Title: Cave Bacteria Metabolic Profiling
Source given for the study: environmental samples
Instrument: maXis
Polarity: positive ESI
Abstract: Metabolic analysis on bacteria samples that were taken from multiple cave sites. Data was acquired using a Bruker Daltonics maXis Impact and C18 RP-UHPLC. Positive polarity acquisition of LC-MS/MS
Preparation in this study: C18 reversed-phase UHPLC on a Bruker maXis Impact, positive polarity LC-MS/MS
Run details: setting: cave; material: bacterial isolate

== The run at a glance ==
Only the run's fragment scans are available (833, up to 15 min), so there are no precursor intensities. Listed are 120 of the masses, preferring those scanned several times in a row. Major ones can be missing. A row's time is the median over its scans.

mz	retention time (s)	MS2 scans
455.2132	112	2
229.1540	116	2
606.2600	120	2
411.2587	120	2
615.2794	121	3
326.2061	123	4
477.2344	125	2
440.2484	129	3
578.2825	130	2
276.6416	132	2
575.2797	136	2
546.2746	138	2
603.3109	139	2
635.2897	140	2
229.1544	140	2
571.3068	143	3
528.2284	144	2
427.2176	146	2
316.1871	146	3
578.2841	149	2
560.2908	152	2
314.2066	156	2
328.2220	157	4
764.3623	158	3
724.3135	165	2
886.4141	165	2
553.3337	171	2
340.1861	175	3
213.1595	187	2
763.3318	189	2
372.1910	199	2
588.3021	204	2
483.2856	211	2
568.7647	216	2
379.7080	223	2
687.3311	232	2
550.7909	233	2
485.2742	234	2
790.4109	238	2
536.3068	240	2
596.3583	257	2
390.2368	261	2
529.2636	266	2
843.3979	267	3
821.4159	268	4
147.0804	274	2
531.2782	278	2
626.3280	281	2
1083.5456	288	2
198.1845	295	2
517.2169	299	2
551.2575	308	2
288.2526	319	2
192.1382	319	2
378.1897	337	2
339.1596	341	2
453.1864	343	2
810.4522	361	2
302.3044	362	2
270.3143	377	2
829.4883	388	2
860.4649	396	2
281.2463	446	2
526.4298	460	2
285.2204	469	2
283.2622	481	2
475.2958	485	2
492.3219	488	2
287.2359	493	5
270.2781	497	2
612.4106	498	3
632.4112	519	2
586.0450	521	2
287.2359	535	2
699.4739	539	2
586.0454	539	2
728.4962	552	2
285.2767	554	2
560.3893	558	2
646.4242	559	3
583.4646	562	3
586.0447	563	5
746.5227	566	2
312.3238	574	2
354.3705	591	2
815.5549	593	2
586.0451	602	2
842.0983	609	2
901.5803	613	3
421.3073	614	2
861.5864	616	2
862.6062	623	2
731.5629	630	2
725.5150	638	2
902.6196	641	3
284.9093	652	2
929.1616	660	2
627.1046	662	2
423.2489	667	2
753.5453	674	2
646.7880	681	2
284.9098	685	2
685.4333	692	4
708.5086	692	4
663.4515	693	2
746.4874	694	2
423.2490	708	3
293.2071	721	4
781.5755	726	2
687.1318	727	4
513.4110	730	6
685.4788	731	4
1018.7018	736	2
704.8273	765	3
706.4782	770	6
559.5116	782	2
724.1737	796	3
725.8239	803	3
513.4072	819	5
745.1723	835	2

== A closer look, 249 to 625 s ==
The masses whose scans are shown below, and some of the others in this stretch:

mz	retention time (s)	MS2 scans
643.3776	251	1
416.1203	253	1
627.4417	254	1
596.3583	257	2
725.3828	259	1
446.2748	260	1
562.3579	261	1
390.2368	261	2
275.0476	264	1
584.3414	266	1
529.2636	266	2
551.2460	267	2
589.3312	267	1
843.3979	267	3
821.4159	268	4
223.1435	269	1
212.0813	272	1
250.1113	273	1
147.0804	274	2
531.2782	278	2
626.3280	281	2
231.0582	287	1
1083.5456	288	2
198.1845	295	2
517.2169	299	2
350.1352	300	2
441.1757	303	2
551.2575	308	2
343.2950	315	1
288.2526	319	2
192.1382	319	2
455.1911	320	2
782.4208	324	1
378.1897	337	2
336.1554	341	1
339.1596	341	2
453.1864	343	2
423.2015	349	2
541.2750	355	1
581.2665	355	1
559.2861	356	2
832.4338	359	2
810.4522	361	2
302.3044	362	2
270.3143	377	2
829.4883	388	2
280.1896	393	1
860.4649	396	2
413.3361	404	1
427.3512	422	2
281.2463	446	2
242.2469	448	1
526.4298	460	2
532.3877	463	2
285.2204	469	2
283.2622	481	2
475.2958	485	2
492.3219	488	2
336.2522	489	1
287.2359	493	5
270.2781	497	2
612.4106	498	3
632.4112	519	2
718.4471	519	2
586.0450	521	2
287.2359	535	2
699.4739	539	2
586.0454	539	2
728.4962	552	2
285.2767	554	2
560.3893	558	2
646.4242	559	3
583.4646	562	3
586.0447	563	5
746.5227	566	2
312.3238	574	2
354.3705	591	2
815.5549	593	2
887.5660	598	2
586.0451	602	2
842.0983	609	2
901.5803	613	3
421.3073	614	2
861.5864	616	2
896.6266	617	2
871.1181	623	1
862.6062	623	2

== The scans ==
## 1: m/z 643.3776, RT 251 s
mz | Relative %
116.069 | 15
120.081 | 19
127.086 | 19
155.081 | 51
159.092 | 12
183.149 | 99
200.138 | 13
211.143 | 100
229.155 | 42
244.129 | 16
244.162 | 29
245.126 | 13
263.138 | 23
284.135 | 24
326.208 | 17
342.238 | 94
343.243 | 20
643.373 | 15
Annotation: Ion C33H51N6O7+, likely [M+H]+ of C33H50N6O7; structure open. Likely class: Polypeptides.
Assigned peaks:
  120.081 C8H10N+
  127.086 C6H11N2O+
  155.081 C7H11N2O2+
  159.092 C10H11N2+
  183.149 C10H19N2O+
  211.143 C11H19N2O2+
  229.155 C11H21N2O3+
  244.129 C10H18N3O4+
  245.126 C9H17N4O4+
  284.135 C11H18N5O4+
Possible structures for C33H50N6O7 [M+H]+ (probability):
  CCC(C)C(NC(=O)C1CCCN1C(=O)C(Cc1ccccc1)NC(=O)C1CCCN1C(=O)CN)C(=O)NC(CC(C)C)C(=O)O, p=0.19
  CCC(C)C(NC(=O)C(NC(=O)C1CCCN1C(=O)C(Cc1ccccc1)NC(=O)C1CCCN1C(=O)CN)C(C)CC)C(=O)O, p=0.14
  not listed, p=0.67

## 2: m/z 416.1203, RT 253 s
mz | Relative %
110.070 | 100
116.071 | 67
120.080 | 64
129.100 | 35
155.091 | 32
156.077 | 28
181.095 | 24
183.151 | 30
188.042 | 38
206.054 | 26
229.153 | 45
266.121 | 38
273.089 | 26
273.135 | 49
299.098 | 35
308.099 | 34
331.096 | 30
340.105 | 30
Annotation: By mass alone: 116.071 C5H10NO2+. No confident formula. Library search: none.

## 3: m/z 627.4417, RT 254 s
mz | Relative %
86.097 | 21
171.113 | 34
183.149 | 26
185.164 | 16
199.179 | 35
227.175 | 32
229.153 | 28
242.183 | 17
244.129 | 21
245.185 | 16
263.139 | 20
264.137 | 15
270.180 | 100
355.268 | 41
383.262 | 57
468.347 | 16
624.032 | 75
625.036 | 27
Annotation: By mass alone: 86.097 C5H12N+. No confident formula. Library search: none.

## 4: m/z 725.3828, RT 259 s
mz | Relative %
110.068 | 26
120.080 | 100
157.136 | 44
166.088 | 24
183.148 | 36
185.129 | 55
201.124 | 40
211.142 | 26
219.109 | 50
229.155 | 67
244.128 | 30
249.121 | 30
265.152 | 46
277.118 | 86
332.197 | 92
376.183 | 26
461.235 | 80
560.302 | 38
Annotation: By mass alone: 157.136 C8H17N2O+. No confident formula. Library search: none.

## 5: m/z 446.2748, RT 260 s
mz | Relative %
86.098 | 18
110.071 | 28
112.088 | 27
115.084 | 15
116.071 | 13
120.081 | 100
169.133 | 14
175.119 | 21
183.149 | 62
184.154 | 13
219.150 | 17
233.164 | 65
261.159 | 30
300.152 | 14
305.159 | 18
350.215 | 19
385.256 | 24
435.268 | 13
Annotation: By mass alone: 116.071 C5H10NO2+, 86.098 C5H12N+. No confident formula. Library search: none.

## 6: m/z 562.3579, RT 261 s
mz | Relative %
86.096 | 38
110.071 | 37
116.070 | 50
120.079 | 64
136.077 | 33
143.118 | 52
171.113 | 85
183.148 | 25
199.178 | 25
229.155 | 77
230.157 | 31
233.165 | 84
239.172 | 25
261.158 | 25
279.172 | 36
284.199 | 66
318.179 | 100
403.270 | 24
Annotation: By mass alone: 116.070 C5H10NO2+, 86.096 C5H12N+. No confident formula. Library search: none.

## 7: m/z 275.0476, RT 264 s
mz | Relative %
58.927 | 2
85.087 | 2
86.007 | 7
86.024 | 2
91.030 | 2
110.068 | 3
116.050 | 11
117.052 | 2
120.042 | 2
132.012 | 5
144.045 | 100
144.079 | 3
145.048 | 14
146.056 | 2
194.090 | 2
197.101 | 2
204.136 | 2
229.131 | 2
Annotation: Ion C13H11N2O3S+, likely [M+H]+ of C13H10N2O3S; structure open.
Assigned peaks:
  86.007 C3H4NS+
  116.050 C8H6N+
  132.012 C4H6NO2S+
  144.045 C9H6NO+
Possible structures for C13H10N2O3S [M+H]+ (probability):
  Indolokine A4, O=C(C1=NC(C(=O)O)CS1)c1c[nH]c2ccccc12, p=0.49
  not listed, p=0.51

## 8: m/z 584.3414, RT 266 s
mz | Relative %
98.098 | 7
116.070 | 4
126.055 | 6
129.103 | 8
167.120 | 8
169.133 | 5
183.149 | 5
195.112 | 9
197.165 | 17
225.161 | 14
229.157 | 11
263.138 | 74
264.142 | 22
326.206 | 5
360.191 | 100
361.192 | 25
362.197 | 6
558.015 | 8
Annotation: Ion C31H46N5O6+, likely [M+H]+ of C31H45N5O6; structure open. Likely class: Polypeptides.
Assigned peaks:
  98.098 C6H12N+
  116.070 C5H10NO2+
  126.055 C6H8NO2+
  129.103 C6H13N2O+
  167.120 C9H15N2O+
  169.133 C9H17N2O+
  183.149 C10H19N2O+
  195.112 C10H15N2O2+
  197.165 C11H21N2O+
  225.161 C12H21N2O2+

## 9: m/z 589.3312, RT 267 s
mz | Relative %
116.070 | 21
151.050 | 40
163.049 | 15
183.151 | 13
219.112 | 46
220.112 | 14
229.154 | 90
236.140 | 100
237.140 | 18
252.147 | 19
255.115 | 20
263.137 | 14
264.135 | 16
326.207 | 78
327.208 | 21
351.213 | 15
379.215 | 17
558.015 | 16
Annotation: Ion C29H45N6O7+, likely [M+H]+ of C29H44N6O7; structure open. This scan alone may not settle the call.
Assigned peaks:
  116.070 C5H10NO2+
  151.050 C7H7N2O2+
  183.151 C10H19N2O+
  219.112 C12H15N2O2+
  220.112 C16H14N+
  229.154 C11H21N2O3+
  236.140 C12H18N3O2+
  264.135 C13H18N3O3+

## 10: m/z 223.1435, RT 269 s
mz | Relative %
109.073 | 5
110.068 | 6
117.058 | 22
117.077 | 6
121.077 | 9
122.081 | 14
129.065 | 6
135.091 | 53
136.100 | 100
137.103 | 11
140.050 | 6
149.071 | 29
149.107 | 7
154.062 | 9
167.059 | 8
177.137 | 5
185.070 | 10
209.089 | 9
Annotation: Best ion formula, uncertain: C12H19N2O2+.
Assigned peaks:
  121.077 C7H9N2+
  129.065 C5H9N2O2+
  135.091 C8H11N2+
  149.071 C8H9N2O+
  149.107 C9H13N2+
  177.137 C11H17N2+

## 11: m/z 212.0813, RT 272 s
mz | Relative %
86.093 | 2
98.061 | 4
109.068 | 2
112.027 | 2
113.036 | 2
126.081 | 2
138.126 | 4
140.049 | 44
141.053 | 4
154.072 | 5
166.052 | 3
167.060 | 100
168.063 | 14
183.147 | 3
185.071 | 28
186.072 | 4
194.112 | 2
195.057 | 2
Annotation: Ion C12H10N3O+, likely [M+H]+ of C12H9N3O; structure open.
Assigned peaks:
  140.049 C10H6N+
  167.060 C11H7N2+
  185.071 C11H9N2O+
Possible structures for C12H9N3O [M+H]+ (probability):
  9H-Pyrido[3,4-b]indole-1-carboxamide, NC(=O)c1nccc2c1[nH]c1ccccc12, p=0.32
  9H-pyrido[3,4-b]indole-3-carboxamide, NC(=O)c1cc2c(cn1)[nH]c1ccccc12, p=0.11
  1H-indeno[1,2-b]pyrazine-2-carboxamide, NC(=O)c1cnc2c3ccccc3cc-2[nH]1, p=0.05
  not listed, p=0.52

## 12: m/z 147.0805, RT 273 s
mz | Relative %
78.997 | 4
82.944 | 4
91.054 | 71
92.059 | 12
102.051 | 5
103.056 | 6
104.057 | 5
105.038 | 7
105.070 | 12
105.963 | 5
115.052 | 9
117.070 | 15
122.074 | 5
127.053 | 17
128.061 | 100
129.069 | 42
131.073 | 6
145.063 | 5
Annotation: Best ion formula, uncertain: C10H11O+.
Assigned peaks:
  91.054 C7H7+
  103.056 C8H7+
  105.070 C8H9+
  117.070 C9H9+
  129.069 C10H9+

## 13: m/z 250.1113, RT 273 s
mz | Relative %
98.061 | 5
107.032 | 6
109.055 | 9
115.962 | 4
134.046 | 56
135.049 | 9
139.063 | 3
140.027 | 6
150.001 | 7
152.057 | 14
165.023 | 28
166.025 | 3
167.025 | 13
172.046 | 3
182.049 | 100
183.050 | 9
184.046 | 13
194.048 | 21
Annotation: Ion C11H16N5S+, likely [M+H]+ of C11H15N5S; structure open. Likely class: Imidazopyrimidines.
Assigned peaks:
  134.046 C5H4N5+
  140.027 C5H6N3S+
  165.023 C6H5N4S+
  182.049 C6H8N5S+
  194.048 C7H8N5S+
Possible structures for C11H15N5S [M+H]+ (probability):
  N-(3-methylbut-2-enyl)-2-methylsulfanyl-7H-purin-6-amine, CSc1nc(NCC=C(C)C)c2[nH]cnc2n1, p=0.34
  not listed, p=0.66

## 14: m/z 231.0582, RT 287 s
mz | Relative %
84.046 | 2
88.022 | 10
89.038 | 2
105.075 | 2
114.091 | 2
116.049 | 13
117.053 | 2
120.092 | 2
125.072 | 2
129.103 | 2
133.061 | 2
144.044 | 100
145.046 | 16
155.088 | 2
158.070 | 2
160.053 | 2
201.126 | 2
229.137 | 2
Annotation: Tentatively 3-(4,5-dihydro-1,3-thiazole-2-carbonyl)-1H-indole, O=C(C1=NCCS1)c1c[nH]c2ccccc12 (C12H10N2OS, [M+H]+). Likely class: Indoles and derivatives.
Assigned peaks:
  88.022 C3H6NS+
  116.049 C8H6N+
  144.044 C9H6NO+
Possible structures for C12H10N2OS [M+H]+ (probability):
  3-(4,5-dihydro-1,3-thiazole-2-carbonyl)-1H-indole, O=C(C1=NCCS1)c1c[nH]c2ccccc12, p=0.53
  not listed, p=0.47

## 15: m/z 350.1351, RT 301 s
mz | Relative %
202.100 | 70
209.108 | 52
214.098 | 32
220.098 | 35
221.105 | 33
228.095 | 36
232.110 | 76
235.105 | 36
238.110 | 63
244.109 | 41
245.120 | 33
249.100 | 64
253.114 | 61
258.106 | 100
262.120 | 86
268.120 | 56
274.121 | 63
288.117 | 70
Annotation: Formula candidates: C12H26NNaO7P+ 0.84. If right, neutral C12H26NO7P, [M+Na]+. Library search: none.

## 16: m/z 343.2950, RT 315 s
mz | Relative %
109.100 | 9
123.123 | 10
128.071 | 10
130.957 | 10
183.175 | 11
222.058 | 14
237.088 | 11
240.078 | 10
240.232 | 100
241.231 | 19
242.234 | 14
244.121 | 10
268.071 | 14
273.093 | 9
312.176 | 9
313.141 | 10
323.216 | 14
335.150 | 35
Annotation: Best ion formula, uncertain: C19H39N2O3+. Some main peaks are unassigned, so the spectrum may be mixed.

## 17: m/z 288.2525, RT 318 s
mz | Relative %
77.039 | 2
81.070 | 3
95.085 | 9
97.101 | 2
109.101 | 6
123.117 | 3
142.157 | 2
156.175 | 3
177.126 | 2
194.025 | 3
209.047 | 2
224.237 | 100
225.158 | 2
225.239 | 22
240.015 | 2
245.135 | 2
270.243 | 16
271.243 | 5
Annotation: Ion C16H34NO3+, likely [M+H]+ of C16H33NO3; structure open.
Assigned peaks:
  95.085 C7H11+
  109.101 C8H13+
  224.237 C15H30N+
  270.243 C16H32NO2+
Possible structures for C16H33NO3 [M+H]+ (probability):
  CCCCCCCCCCCCCC(O)C(N)C(=O)O (in silico), p=0.08
  NC(CCCCCCCCCCCCCCO)C(=O)O (in silico), p=0.05
  not listed, p=0.87

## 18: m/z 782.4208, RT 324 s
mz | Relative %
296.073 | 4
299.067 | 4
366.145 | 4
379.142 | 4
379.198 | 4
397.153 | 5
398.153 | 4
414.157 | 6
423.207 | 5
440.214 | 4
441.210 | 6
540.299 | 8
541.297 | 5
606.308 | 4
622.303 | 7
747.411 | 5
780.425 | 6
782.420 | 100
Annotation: No confident formula. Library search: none.

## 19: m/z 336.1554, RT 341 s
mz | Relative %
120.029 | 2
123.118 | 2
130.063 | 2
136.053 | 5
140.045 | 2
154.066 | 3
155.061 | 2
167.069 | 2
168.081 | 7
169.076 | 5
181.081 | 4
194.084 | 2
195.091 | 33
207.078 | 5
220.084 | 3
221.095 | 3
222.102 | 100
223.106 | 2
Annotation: Formula candidates: C16H22N3O5+ 0.28. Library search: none.

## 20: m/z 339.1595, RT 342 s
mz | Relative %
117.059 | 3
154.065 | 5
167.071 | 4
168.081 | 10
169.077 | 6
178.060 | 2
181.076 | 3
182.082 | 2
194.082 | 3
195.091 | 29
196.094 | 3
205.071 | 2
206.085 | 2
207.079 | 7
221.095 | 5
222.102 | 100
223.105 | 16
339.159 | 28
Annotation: Ion C22H19N4+, likely [M+H]+ of C22H18N4; structure open. Likely class: Indoles and derivatives.
Assigned peaks:
  154.065 C11H8N+
  168.081 C12H10N+
  169.077 C11H9N2+
  195.091 C13H11N2+
  222.102 C14H12N3+
  339.159 C22H19N4+ (precursor)
Possible structures for C22H18N4 [M+H]+ (probability):
  2,5-bis(3-indolylmethyl)pyrazine, c1ccc2c(Cc3cnc(Cc4c[nH]c5ccccc45)cn3)c[nH]c2c1, p=0.45
  not listed, p=0.55

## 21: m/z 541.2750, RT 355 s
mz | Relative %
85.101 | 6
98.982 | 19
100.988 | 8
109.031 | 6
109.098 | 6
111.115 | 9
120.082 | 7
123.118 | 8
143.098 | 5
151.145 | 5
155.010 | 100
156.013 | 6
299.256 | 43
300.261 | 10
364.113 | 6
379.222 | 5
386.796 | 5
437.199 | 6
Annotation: Composition C24H46O11P+; not identified further. Another ion of the same compound would help confirm this.
Assigned peaks:
  85.101 C6H13+
  100.988 C3HO4+
  123.118 C9H15+
  155.010 C3H8O5P+
  299.256 C18H35O3+
  379.222 C18H36O6P+

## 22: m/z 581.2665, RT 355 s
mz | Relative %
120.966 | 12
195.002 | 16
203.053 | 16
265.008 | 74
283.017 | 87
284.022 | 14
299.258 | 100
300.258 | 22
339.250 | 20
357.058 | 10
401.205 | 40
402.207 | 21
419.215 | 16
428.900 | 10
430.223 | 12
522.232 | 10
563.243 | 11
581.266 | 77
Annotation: Probably LPI 15:0, C24H47O12P, as [M+Na]+.
Assigned peaks:
  195.002 C3H9NaO6P+
  299.258 C18H35O3+
  401.205 C18H35NaO6P+
  419.215 C18H37NaO7P+
  581.266 C24H47NaO12P+ (precursor)

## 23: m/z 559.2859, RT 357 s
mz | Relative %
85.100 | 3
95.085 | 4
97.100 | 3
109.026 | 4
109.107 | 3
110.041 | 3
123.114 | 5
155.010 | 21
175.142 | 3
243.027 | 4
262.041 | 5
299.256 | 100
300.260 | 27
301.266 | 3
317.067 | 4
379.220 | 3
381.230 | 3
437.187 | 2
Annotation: Comes out with scan 22, and the two masses fit one molecule, C24H47O12P, as [M+Na]+ there and [M+H]+ here. That would make the ion C24H48O12P+.
Assigned peaks:
  95.085 C7H11+
  155.010 C3H8O5P+
  299.256 C18H35O3+

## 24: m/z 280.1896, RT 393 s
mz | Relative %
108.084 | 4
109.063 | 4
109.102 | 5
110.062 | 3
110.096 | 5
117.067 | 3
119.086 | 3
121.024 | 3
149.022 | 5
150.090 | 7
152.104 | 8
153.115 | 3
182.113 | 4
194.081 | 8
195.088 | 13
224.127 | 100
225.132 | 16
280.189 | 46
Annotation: Ion C16H26NO3+, likely [M+H]+ of C16H25NO3; structure open.
Assigned peaks:
  109.102 C8H13+
  110.096 C7H12N+
  149.022 C8H5O3+
  150.090 C9H12NO+
  194.081 C10H12NO3+
  224.127 C12H18NO3+
  280.189 C16H26NO3+ (precursor)

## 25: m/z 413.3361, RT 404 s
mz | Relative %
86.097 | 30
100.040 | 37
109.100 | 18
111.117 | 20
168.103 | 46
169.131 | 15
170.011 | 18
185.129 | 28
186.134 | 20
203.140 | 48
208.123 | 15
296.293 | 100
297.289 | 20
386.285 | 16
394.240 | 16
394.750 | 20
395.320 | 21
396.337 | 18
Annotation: Best ion formula, uncertain: C23H45N2O4+. This scan alone may not settle the call.
Assigned peaks:
  86.097 C5H12N+
  100.040 C4H6NO2+
  109.100 C8H13+
  111.117 C8H15+
  168.103 C9H14NO2+
  185.129 C9H17N2O2+
  203.140 C9H19N2O3+
  296.293 C19H38NO+
  297.289 C18H37N2O+
Possible structures for C23H44N2O4 [M+H]+ (probability):
  5-oxo-2-(pentadecanoylamino)-5-(propylamino)pentanoic acid, CCCCCCCCCCCCCCC(=O)NC(CCC(=O)NCCC)C(=O)O, p=0.28
  not listed, p=0.72

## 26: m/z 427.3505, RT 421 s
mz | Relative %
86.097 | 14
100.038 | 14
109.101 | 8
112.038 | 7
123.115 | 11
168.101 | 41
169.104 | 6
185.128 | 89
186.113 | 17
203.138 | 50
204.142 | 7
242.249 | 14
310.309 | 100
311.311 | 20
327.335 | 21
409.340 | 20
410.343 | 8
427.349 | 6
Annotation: Ion C24H47N2O4+, likely [M+H]+ of C24H46N2O4; structure open. Likely class: Fatty Acyls.
Assigned peaks:
  86.097 C5H12N+
  100.038 C4H6NO2+
  109.101 C8H13+
  112.038 C5H6NO2+
  168.101 C9H14NO2+
  185.128 C9H17N2O2+
  186.113 C9H16NO3+
  203.138 C9H19N2O3+
  242.249 C15H32NO+
  310.309 C20H40NO+
  327.335 C20H43N2O+
  409.340 C24H45N2O3+
  427.349 C24H47N2O4+ (precursor)
Possible structures for C24H46N2O4 [M+H]+ (probability):
  CCCCCCCCCCCCCCC(=O)NCCCCCNC(=O)CCC(=O)O (in silico), p=0.09
  4-[2-(octadecanoylamino)ethylamino]-4-oxobutanoic acid, CCCCCCCCCCCCCCCCCC(=O)NCCNC(=O)CCC(=O)O, p=0.07
  not listed, p=0.84

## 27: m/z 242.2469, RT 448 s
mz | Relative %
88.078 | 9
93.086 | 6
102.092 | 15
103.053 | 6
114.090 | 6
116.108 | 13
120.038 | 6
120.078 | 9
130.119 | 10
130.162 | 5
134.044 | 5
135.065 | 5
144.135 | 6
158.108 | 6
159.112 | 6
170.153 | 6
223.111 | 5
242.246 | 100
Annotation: Composition C15H32NO+; not identified further. This scan alone may not settle the call.

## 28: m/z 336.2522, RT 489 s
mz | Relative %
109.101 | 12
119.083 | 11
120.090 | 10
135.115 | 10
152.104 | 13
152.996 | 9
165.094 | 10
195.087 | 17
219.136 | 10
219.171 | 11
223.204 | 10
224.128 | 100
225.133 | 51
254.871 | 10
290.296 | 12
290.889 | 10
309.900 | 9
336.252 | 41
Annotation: Best ion formula, uncertain: C20H34NO3+.

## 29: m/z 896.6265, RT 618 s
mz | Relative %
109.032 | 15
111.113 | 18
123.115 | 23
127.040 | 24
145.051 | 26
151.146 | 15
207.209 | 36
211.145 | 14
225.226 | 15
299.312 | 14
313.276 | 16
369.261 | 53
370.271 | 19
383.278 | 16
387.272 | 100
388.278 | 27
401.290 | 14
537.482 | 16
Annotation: No confident formula. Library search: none.

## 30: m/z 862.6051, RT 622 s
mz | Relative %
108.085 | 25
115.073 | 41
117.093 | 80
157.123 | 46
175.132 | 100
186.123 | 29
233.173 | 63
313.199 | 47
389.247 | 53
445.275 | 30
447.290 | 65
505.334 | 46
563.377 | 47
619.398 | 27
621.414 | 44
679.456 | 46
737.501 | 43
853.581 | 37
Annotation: By mass alone: 117.093 C6H13O2+. No confident formula. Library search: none.

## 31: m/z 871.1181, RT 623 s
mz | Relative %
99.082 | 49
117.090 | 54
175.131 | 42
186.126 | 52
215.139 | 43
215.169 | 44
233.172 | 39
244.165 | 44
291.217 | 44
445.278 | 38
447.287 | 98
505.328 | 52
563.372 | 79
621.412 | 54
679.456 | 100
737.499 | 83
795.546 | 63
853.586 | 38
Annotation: No confident formula. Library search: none.

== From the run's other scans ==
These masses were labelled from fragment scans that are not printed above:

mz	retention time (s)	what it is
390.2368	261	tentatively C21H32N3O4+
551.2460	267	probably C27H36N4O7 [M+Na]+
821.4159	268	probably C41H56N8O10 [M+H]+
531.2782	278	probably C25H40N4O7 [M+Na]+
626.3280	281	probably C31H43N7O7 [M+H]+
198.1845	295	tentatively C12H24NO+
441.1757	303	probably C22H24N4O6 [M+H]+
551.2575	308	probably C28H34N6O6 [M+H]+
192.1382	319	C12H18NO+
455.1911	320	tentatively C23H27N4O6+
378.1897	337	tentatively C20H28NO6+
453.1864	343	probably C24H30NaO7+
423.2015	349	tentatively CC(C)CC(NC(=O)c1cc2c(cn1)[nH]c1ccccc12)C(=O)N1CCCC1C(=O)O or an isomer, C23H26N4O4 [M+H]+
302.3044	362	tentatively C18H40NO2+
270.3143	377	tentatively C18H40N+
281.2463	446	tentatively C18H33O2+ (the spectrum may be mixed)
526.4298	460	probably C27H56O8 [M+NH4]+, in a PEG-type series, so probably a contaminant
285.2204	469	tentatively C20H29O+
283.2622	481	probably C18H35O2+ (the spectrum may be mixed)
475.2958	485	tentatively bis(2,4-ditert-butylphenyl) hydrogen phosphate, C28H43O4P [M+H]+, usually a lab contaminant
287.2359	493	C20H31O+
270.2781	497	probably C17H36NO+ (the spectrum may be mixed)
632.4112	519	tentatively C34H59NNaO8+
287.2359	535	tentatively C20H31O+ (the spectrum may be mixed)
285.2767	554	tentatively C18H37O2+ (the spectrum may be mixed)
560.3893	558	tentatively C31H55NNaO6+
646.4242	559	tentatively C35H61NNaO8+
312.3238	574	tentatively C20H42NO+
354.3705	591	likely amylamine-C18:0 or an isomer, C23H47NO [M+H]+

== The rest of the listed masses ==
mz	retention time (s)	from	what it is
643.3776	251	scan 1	probably C33H50N6O7 [M+H]+
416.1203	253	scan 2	unknown
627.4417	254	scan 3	unknown
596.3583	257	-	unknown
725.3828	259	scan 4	unknown
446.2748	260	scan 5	unknown
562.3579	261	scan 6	unknown
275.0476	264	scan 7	probably C13H10N2O3S [M+H]+
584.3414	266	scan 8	probably C31H45N5O6 [M+H]+
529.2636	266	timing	probably [M+H]+ of the molecule that gives 551.2460 (C27H36N4O7)
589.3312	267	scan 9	probably C29H44N6O7 [M+H]+
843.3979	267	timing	probably [M+Na]+ of the molecule that gives 821.4159 (C41H56N8O10)
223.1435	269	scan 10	tentatively C12H19N2O2+
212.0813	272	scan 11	probably C12H9N3O [M+H]+
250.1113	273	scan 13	probably C11H15N5S [M+H]+
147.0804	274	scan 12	tentatively C10H11O+
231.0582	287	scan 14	tentatively 3-(4,5-dihydro-1,3-thiazole-2-carbonyl)-1H-indole, C12H10N2OS [M+H]+
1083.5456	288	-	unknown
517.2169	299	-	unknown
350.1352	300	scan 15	unknown
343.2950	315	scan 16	tentatively C19H39N2O3+ (the spectrum may be mixed)
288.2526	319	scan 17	probably C16H33NO3 [M+H]+
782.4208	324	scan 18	unknown
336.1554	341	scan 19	unknown
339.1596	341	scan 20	probably C22H18N4 [M+H]+
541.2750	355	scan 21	probably C24H46O11P+
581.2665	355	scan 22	likely LPI 15:0, C24H47O12P [M+Na]+
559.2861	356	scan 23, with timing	probably [M+H]+ of the molecule that gives 581.2665 (likely LPI 15:0)
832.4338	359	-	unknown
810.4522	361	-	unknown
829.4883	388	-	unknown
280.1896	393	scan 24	probably C16H25NO3 [M+H]+
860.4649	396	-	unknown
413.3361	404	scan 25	tentatively C23H45N2O4+
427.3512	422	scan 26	probably C24H46N2O4 [M+H]+
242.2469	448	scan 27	probably C15H32NO+
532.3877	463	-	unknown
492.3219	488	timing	probably [M+NH4]+ of the molecule that gives 475.2958 (C28H43O4P), usually a lab contaminant
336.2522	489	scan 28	tentatively C20H34NO3+
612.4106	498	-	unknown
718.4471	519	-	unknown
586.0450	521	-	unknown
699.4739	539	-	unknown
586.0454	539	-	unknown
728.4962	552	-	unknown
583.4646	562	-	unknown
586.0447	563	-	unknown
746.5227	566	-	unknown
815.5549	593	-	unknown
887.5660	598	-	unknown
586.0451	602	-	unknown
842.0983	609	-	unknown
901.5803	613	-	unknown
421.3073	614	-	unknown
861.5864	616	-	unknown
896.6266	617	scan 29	unknown
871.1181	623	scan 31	unknown
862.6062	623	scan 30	unknown

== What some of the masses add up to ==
- At 267 s, 2 masses probably come from one molecule, C27H36N4O7: 551.2460 [M+Na]+ and 529.2636 [M+H]+.
- At 268 s, 2 masses probably come from one molecule, C41H56N8O10: 821.4159 [M+H]+ and 843.3979 [M+Na]+.
- At 355 s, 2 masses probably come from one molecule, likely LPI 15:0 (C24H47O12P): 581.2665 [M+Na]+ and 559.2861 [M+H]+.
- At 485 s, 2 masses probably come from one molecule, tentatively bis(2,4-ditert-butylphenyl) hydrogen phosphate (C28H43O4P), usually a lab contaminant: 475.2958 [M+H]+ and 492.3219 [M+NH4]+.